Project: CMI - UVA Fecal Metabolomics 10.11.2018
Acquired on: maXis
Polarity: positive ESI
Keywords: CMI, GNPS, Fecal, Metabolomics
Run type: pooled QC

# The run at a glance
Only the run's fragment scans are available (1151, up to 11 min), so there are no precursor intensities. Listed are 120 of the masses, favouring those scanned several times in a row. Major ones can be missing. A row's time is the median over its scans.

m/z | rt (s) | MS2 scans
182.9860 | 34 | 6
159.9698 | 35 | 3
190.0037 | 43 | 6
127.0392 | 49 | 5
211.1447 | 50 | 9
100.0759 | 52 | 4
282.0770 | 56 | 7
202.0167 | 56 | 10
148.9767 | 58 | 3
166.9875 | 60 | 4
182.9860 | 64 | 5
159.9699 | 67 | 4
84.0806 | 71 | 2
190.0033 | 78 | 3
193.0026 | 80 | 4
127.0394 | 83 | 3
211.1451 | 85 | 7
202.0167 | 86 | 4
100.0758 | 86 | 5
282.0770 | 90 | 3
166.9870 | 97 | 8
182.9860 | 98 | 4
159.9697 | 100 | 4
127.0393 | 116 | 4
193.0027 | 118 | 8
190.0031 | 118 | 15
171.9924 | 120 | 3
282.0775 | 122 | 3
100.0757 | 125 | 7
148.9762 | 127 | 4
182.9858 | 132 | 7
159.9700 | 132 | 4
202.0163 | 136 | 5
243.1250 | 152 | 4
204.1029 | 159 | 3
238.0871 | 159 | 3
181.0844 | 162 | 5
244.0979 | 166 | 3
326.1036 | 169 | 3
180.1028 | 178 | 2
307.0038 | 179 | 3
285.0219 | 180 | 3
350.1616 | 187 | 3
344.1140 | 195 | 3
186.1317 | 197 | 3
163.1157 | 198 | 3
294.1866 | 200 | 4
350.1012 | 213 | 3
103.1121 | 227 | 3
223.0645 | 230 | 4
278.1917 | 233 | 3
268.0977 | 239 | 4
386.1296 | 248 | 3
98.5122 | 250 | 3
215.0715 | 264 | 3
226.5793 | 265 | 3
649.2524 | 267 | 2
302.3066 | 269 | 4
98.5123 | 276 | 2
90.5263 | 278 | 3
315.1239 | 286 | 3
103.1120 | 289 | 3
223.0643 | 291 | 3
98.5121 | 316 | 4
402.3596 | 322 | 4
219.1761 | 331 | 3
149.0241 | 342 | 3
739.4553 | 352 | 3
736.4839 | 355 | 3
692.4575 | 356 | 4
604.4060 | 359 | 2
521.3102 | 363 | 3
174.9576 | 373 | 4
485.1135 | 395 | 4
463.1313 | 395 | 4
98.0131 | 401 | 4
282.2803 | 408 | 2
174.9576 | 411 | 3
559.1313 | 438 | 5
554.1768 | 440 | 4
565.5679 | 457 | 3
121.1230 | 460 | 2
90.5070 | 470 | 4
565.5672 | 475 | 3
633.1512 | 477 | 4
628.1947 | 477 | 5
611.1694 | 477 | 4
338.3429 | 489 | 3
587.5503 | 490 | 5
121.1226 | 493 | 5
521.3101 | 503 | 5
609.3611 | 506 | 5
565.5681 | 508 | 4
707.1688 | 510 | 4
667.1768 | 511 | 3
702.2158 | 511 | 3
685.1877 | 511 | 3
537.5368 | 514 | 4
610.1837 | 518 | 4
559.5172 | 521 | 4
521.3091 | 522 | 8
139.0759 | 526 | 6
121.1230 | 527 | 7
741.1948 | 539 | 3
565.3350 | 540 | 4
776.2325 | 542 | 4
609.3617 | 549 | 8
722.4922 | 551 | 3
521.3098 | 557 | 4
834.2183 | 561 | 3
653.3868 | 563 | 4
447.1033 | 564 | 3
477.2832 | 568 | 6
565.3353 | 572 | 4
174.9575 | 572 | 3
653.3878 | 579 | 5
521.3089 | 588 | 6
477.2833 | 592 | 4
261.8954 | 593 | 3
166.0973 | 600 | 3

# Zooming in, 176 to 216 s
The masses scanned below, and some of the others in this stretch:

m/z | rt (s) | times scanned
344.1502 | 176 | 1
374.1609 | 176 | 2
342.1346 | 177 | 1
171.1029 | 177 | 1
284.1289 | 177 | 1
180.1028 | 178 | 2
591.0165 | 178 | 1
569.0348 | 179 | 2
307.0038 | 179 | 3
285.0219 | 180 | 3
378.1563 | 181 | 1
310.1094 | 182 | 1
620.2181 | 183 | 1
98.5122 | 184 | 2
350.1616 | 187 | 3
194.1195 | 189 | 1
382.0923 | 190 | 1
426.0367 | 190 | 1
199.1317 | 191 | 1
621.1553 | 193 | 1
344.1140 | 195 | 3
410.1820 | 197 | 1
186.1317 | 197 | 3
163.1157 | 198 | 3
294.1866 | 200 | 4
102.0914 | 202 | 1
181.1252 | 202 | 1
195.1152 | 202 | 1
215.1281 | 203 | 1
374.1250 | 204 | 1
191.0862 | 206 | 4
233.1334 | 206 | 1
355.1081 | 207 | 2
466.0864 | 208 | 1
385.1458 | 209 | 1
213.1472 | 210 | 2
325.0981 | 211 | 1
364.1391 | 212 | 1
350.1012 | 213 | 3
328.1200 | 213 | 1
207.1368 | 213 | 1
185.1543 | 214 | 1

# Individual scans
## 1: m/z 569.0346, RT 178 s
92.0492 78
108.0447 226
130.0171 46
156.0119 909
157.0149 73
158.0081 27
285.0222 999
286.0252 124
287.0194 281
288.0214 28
Ion formula C20H19Cl2N8O4S2+; adduct and structure open. Confidence 1.00. Likely class: Benzene and substituted derivatives.
Peaks:
  130.0171 = C4H5ClN3+
  108.0447 = C6H6NO+
  92.0492 = C6H6N+

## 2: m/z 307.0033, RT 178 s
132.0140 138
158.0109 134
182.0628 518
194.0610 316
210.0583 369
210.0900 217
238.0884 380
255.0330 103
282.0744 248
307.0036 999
Ion formula C10H9ClN4NaO2S+; adduct and structure open. This ion alone may not settle the call. Some main peaks are unassigned, so the spectrum may be mixed.

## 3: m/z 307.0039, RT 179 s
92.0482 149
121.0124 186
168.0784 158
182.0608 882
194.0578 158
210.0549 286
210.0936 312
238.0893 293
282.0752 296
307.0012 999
Ion formula C10H9ClN4NaO2S+; adduct and structure open. This ion alone may not settle the call. Some main peaks are unassigned, so the spectrum may be mixed.

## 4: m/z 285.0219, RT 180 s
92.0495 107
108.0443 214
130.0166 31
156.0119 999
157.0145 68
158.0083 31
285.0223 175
Best structure, with high confidence: Sulfachloropyridazine, Nc1ccc(S(=O)(=O)Nc2ccc(Cl)nn2)cc1 (C10H9ClN4O2S, [M+H]+). Confidence 0.91. Likely class: Benzene and substituted derivatives.
Candidates for C10H9ClN4O2S [M+H]+, with the chance of each:
  Sulfachloropyridazine, Nc1ccc(S(=O)(=O)Nc2ccc(Cl)nn2)cc1 (0.91)
  Sulfaclozine, Nc1ccc(S(=O)(=O)Nc2cncc(Cl)n2)cc1 (0.04)
  other (0.05)
Peaks:
  285.0223 = precursor
  156.0119 = C6H6NO2S+ (piece *S(=O)(=O)c1ccc(N)cc1)
  108.0443 = C6H6NO+ (loss of C4H4ClN3OS)
  92.0495 = C6H6N+ (piece *c1ccc(N)cc1)

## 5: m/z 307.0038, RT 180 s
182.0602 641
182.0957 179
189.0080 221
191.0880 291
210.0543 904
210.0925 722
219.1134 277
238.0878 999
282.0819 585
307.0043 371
Appears at about the same time as scan 4, and the two masses fit one molecule, C10H9ClN4O2S, as [M+H]+ there and [M+Na]+ here. The ion is then C10H9ClN4NaO2S+.

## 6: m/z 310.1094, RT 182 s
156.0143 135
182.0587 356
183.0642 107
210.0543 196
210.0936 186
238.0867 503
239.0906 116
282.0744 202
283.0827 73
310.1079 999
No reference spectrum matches. No confident formula.

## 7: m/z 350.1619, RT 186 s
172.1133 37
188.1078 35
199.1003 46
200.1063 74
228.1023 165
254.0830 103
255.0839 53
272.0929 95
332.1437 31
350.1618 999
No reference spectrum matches. No confident formula. Losses from the precursor: C6H10O5 to 188.1078.

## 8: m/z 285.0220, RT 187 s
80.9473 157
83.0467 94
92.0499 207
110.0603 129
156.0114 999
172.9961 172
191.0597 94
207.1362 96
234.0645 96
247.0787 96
[M+H]+ of C10H9ClN4O2S; best candidate, uncertain: Sulfachloropyridazine, Nc1ccc(S(=O)(=O)Nc2ccc(Cl)nn2)cc1. Confidence 0.56. Likely class: Benzene and substituted derivatives.
Candidates for C10H9ClN4O2S [M+H]+, with the chance of each:
  Sulfachloropyridazine, Nc1ccc(S(=O)(=O)Nc2ccc(Cl)nn2)cc1 (0.56)
  Sulfaclozine, Nc1ccc(S(=O)(=O)Nc2cncc(Cl)n2)cc1 (0.28)
  other (0.16)
Peaks:
  156.0114 = C6H6NO2S+ (loss of C4H4ClN3)
  110.0603 = C6H8NO+ (loss of C4H2ClN3OS)
  92.0499 = C6H6N+ (loss of C4H4ClN3O2S)

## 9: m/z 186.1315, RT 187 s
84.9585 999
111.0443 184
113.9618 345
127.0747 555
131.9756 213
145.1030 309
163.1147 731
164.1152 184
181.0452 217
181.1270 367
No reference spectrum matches. No confident formula.

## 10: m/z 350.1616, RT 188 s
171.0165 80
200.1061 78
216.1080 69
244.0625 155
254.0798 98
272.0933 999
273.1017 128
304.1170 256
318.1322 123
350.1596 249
Tentative composition C18H24NO6+. Confidence 0.57.
Candidates for C18H23NO6 [M+H]+, with the chance of each:
  CCOC(=O)C1(C#N)C(c2ccccc2)C(OC)(OC)C1(OC)OC (0.38)
  CCOC(=O)c1[nH]c(C)c(-c2ccc(OC)c(OC)c2OC)c1CO (0.05)
  other (0.57)
Peaks:
  350.1596 = precursor
  318.1322 = C17H20NO5+ (loss of CH4O)
  304.1170 = C16H18NO5+ (loss of C2H6O)
  273.1017 = C15H15NO4+•
  272.0933 = C15H14NO4+
  254.0798 = C15H12NO3+
  200.1061 = C13H14NO+ (loss of C5H10O5)

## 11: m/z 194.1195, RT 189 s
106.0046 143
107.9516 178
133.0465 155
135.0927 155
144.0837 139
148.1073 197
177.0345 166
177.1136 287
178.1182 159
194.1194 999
Tentative composition C11H16NO2+. This scan alone may not settle the call. Some main peaks are unassigned, so the spectrum may be mixed.

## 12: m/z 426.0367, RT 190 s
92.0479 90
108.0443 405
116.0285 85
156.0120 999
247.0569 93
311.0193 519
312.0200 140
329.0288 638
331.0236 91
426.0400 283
Likely formula C15H15N5O4S3 ([M+H]+, ion C15H16N5O4S3+). Confidence 0.95. Likely class: Benzene and substituted derivatives.
Candidates for C15H15N5O4S3 [M+H]+, with the chance of each:
  Cc1nnc(NS(=O)(=O)c2ccc(NS(=O)(=O)c3ccc(N)cc3)cc2)s1 (in silico) (0.22)
  other (0.78)
Peaks:
  426.0400 = precursor
  329.0288 = C15H11N3O2S2+•
  156.0120 = C6H6NO2S+
  116.0285 = C3H6N3S+
  108.0443 = C6H6NO+

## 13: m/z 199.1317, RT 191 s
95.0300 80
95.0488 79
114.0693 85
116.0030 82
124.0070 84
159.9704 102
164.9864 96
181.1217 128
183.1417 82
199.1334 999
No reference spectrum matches. No confident formula. Losses from the precursor: H2O to 181.1217.

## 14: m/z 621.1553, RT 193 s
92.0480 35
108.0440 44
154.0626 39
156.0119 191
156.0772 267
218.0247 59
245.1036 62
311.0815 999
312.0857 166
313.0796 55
Ion formula C24H29N8O8S2+; adduct and structure open. Confidence 0.98. Likely class: Benzene and substituted derivatives.
Peaks:
  156.0772 = C6H10N3O2+
  156.0119 = C6H6NO2S+
  108.0440 = C6H6NO+

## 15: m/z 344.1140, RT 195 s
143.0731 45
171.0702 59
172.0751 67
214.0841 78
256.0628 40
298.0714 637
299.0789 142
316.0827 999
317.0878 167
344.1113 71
Likely formula C18H17NO6 ([M+H]+, ion C18H18NO6+). Confidence 0.95.
Peaks:
  344.1113 = precursor
  316.0827 = C16H14NO6+ (loss of C2H4)
  299.0789 = C16H13NO5+•
  298.0714 = C16H12NO5+ (loss of C2H6O)
  172.0751 = C11H10NO+ (loss of C7H8O5)

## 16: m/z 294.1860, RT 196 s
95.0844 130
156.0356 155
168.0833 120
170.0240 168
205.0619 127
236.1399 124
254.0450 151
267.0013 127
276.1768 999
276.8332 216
Tentative composition C20H24NO+. Some main peaks are unassigned, so the spectrum may be mixed.

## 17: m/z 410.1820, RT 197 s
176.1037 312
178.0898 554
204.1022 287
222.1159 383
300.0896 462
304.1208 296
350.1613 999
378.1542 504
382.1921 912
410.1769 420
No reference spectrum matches. No confident formula. Losses from the precursor: CH4O to 378.1542, C2H4O2 to 350.1613.

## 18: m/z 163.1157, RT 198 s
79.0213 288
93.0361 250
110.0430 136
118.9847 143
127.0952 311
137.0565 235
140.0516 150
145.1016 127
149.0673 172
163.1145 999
Tentative composition C8H19OS+. This scan alone may not settle the call.

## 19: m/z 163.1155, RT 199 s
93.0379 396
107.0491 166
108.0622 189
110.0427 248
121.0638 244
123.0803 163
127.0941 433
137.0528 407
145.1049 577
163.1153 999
Tentative composition C8H19OS+. Some main peaks are unassigned, so the spectrum may be mixed.

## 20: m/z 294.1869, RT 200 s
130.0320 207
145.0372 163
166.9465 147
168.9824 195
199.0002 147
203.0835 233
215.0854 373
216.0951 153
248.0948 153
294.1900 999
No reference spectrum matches. No confident formula.

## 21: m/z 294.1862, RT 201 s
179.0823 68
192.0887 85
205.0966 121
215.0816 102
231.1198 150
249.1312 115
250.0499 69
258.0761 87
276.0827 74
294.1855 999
Tentative composition C20H24NO+.

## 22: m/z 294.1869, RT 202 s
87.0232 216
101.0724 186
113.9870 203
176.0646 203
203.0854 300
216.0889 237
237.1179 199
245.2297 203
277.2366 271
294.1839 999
Tentative composition C20H24NO+. This scan alone may not settle the call. Some main peaks are unassigned, so the spectrum may be mixed.

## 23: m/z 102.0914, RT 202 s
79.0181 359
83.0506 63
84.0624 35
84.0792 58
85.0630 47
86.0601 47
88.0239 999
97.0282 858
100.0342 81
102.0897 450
Tentative composition C5H12NO+. The call may need more than this one scan. Some main peaks are unassigned, so the spectrum may be mixed.

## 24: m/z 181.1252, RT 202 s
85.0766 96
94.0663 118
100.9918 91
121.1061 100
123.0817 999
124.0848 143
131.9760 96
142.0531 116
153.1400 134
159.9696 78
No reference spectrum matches. No confident formula.

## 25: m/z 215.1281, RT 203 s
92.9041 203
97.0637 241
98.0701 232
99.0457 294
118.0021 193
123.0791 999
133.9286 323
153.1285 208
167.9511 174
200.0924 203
Tentative composition C11H19O4+. Some main peaks are unassigned, so the spectrum may be mixed.

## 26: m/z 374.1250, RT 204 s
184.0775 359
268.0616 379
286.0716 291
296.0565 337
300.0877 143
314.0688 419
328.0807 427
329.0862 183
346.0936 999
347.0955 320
Tentative composition C19H20NO7+. Confidence 0.55.
Peaks:
  346.0936 = C17H16NO7+ (loss of C2H4)
  328.0807 = C17H14NO6+ (loss of C2H6O)
  314.0688 = C16H12NO6+ (loss of C3H8O)
  300.0877 = C16H14NO5+ (loss of C3H6O2)
  296.0565 = C16H10NO5+
  286.0716 = C15H12NO5+ (loss of C4H8O2)
  268.0616 = C15H10NO4+ (loss of C4H10O3)

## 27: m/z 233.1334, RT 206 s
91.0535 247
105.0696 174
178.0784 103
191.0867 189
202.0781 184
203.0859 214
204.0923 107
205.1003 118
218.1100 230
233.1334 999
Ion formula C18H17+; adduct and structure open. Confidence 1.00. Likely class: Dibenzocycloheptenes.
Peaks:
  233.1334 = precursor
  218.1100 = C17H14+•
  205.1003 = C16H13+ (loss of C2H4)
  204.0923 = C16H12+•
  203.0859 = C16H11+ (loss of C2H6)
  191.0867 = C15H11+ (loss of C3H6)
  178.0784 = C14H10+•
  105.0696 = C8H9+ (loss of C10H8)
  91.0535 = C7H7+ (loss of C11H10)

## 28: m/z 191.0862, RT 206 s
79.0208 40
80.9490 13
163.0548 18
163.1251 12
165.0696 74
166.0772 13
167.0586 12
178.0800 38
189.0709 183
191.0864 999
Tentative composition C15H11+.

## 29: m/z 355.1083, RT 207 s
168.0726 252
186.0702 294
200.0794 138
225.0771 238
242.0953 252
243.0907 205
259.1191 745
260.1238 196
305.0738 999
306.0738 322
Likely formula C14H18N4O5S ([M+H]+, ion C14H19N4O5S+). This scan alone may not settle the call. Confidence 0.87.
Peaks:
  259.1191 = C13H15N4O2+ (loss of CH4O3S)
  243.0907 = C9H15N4O2S+ (loss of C5H4O3)
  242.0953 = C10H16N3O2S+ (loss of C4H3NO3)
  200.0794 = C8H12N2O4+•
  186.0702 = C7H12N3OS+ (loss of C7H7NO4)
  168.0726 = C8H12N2S+•

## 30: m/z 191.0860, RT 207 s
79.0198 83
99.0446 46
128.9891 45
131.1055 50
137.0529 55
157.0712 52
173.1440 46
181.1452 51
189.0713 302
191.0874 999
Tentative composition C15H11+. This scan alone may not settle the call.

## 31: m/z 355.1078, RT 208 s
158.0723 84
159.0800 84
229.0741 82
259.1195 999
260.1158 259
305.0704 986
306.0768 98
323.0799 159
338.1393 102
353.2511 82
Likely formula C14H18N4O5S ([M+H]+, ion C14H19N4O5S+). This scan alone may not settle the call. Confidence 0.88.
Peaks:
  323.0799 = C13H15N4O4S+ (loss of CH4O)
  305.0704 = C13H13N4O3S+
  260.1158 = C14H16N2O3+•
  259.1195 = C13H15N4O2+ (loss of CH4O3S)
  159.0800 = C11H11O+ (loss of C3H8N4O4S)
  158.0723 = C9H8N3+ (loss of C5H11NO5S)

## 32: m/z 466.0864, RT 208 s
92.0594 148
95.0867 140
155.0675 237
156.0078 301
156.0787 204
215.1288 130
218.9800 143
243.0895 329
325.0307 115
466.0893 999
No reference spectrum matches. No confident formula.

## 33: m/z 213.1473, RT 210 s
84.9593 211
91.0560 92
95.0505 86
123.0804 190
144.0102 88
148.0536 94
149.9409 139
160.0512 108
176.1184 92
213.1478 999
Tentative composition C12H21O3+. This scan alone may not settle the call.

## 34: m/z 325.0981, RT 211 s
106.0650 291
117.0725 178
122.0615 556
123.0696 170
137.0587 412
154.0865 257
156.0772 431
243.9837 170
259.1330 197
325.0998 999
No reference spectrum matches. No confident formula.

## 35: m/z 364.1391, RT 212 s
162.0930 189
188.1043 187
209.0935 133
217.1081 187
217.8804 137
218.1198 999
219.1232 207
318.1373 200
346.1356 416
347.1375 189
Tentative composition C18H22NO7+. Some main peaks are unassigned, so the spectrum may be mixed.

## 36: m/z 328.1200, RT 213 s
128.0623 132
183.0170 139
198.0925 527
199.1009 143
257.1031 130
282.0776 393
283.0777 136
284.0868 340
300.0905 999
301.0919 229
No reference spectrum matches. No confident formula. Losses from the precursor: C2H6O to 282.0776.

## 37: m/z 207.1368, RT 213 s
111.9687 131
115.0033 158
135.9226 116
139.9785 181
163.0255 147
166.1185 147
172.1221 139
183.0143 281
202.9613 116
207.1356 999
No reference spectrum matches. No confident formula.

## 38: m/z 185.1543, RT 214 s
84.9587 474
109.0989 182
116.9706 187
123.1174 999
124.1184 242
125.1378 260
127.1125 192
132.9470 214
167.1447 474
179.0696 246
Likely formula C11H20O2 ([M+H]+, ion C11H21O2+). Some main peaks are unassigned, so the spectrum may be mixed.

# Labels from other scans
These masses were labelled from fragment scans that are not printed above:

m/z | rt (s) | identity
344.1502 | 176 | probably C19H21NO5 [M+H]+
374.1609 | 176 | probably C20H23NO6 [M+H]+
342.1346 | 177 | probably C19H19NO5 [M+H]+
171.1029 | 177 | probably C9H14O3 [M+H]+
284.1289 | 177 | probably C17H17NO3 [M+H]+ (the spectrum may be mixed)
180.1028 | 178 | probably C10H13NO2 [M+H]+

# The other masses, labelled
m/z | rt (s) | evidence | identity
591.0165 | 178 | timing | probably [2M+Na]+ of the molecule that gives 285.0219 (Sulfachloropyridazine), often an added standard
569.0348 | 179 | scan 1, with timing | probably [2M+H]+ of the molecule that gives 285.0219 (Sulfachloropyridazine), often an added standard
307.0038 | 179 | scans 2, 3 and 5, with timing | probably [M+Na]+ of the molecule that gives 285.0219 (Sulfachloropyridazine), often an added standard
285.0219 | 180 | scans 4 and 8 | Sulfachloropyridazine, C10H9ClN4O2S [M+H]+, often an added standard
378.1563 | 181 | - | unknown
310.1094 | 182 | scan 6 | unknown
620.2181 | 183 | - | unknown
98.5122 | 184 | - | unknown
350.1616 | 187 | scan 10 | tentatively C18H24NO6+
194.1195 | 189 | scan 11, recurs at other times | tentatively C11H16NO2+ (the spectrum may be mixed) (perhaps background, or a peak's tail)
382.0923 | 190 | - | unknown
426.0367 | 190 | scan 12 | probably C15H15N5O4S3 [M+H]+
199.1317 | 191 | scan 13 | unknown
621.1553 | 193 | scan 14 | C24H29N8O8S2+
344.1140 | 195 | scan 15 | probably C18H17NO6 [M+H]+
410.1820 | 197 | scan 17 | unknown
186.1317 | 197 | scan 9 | unknown
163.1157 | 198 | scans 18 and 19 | tentatively C8H19OS+
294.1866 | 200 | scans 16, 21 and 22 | tentatively C20H24NO+ (the spectrum may be mixed)
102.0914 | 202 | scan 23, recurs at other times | tentatively C5H12NO+ (the spectrum may be mixed) (perhaps background, or a peak's tail)
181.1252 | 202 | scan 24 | unknown
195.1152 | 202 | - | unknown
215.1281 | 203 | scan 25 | tentatively C11H19O4+ (the spectrum may be mixed)
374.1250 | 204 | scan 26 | tentatively C19H20NO7+
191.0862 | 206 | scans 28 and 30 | tentatively C15H11+
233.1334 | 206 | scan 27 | C18H17+
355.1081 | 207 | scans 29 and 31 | probably C14H18N4O5S [M+H]+
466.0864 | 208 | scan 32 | unknown
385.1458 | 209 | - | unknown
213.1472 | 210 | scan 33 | tentatively C12H21O3+
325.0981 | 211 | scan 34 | unknown
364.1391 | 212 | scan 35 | tentatively C18H22NO7+ (the spectrum may be mixed)
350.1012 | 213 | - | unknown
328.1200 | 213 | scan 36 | unknown
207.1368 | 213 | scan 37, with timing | probably [M+Na]+ of the molecule that gives 185.1543 (C11H20O2)
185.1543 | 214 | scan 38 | probably C11H20O2 [M+H]+ (the spectrum may be mixed)

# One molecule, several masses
- At 180 s, 4 masses probably come from one molecule, Sulfachloropyridazine (C10H9ClN4O2S), often an added standard: 285.0219 [M+H]+, 307.0038 [M+Na]+, 569.0348 [2M+H]+ and 591.0165 [2M+Na]+.
- At 214 s, 2 masses probably come from one molecule, C11H20O2: 185.1543 [M+H]+ and 207.1368 [M+Na]+.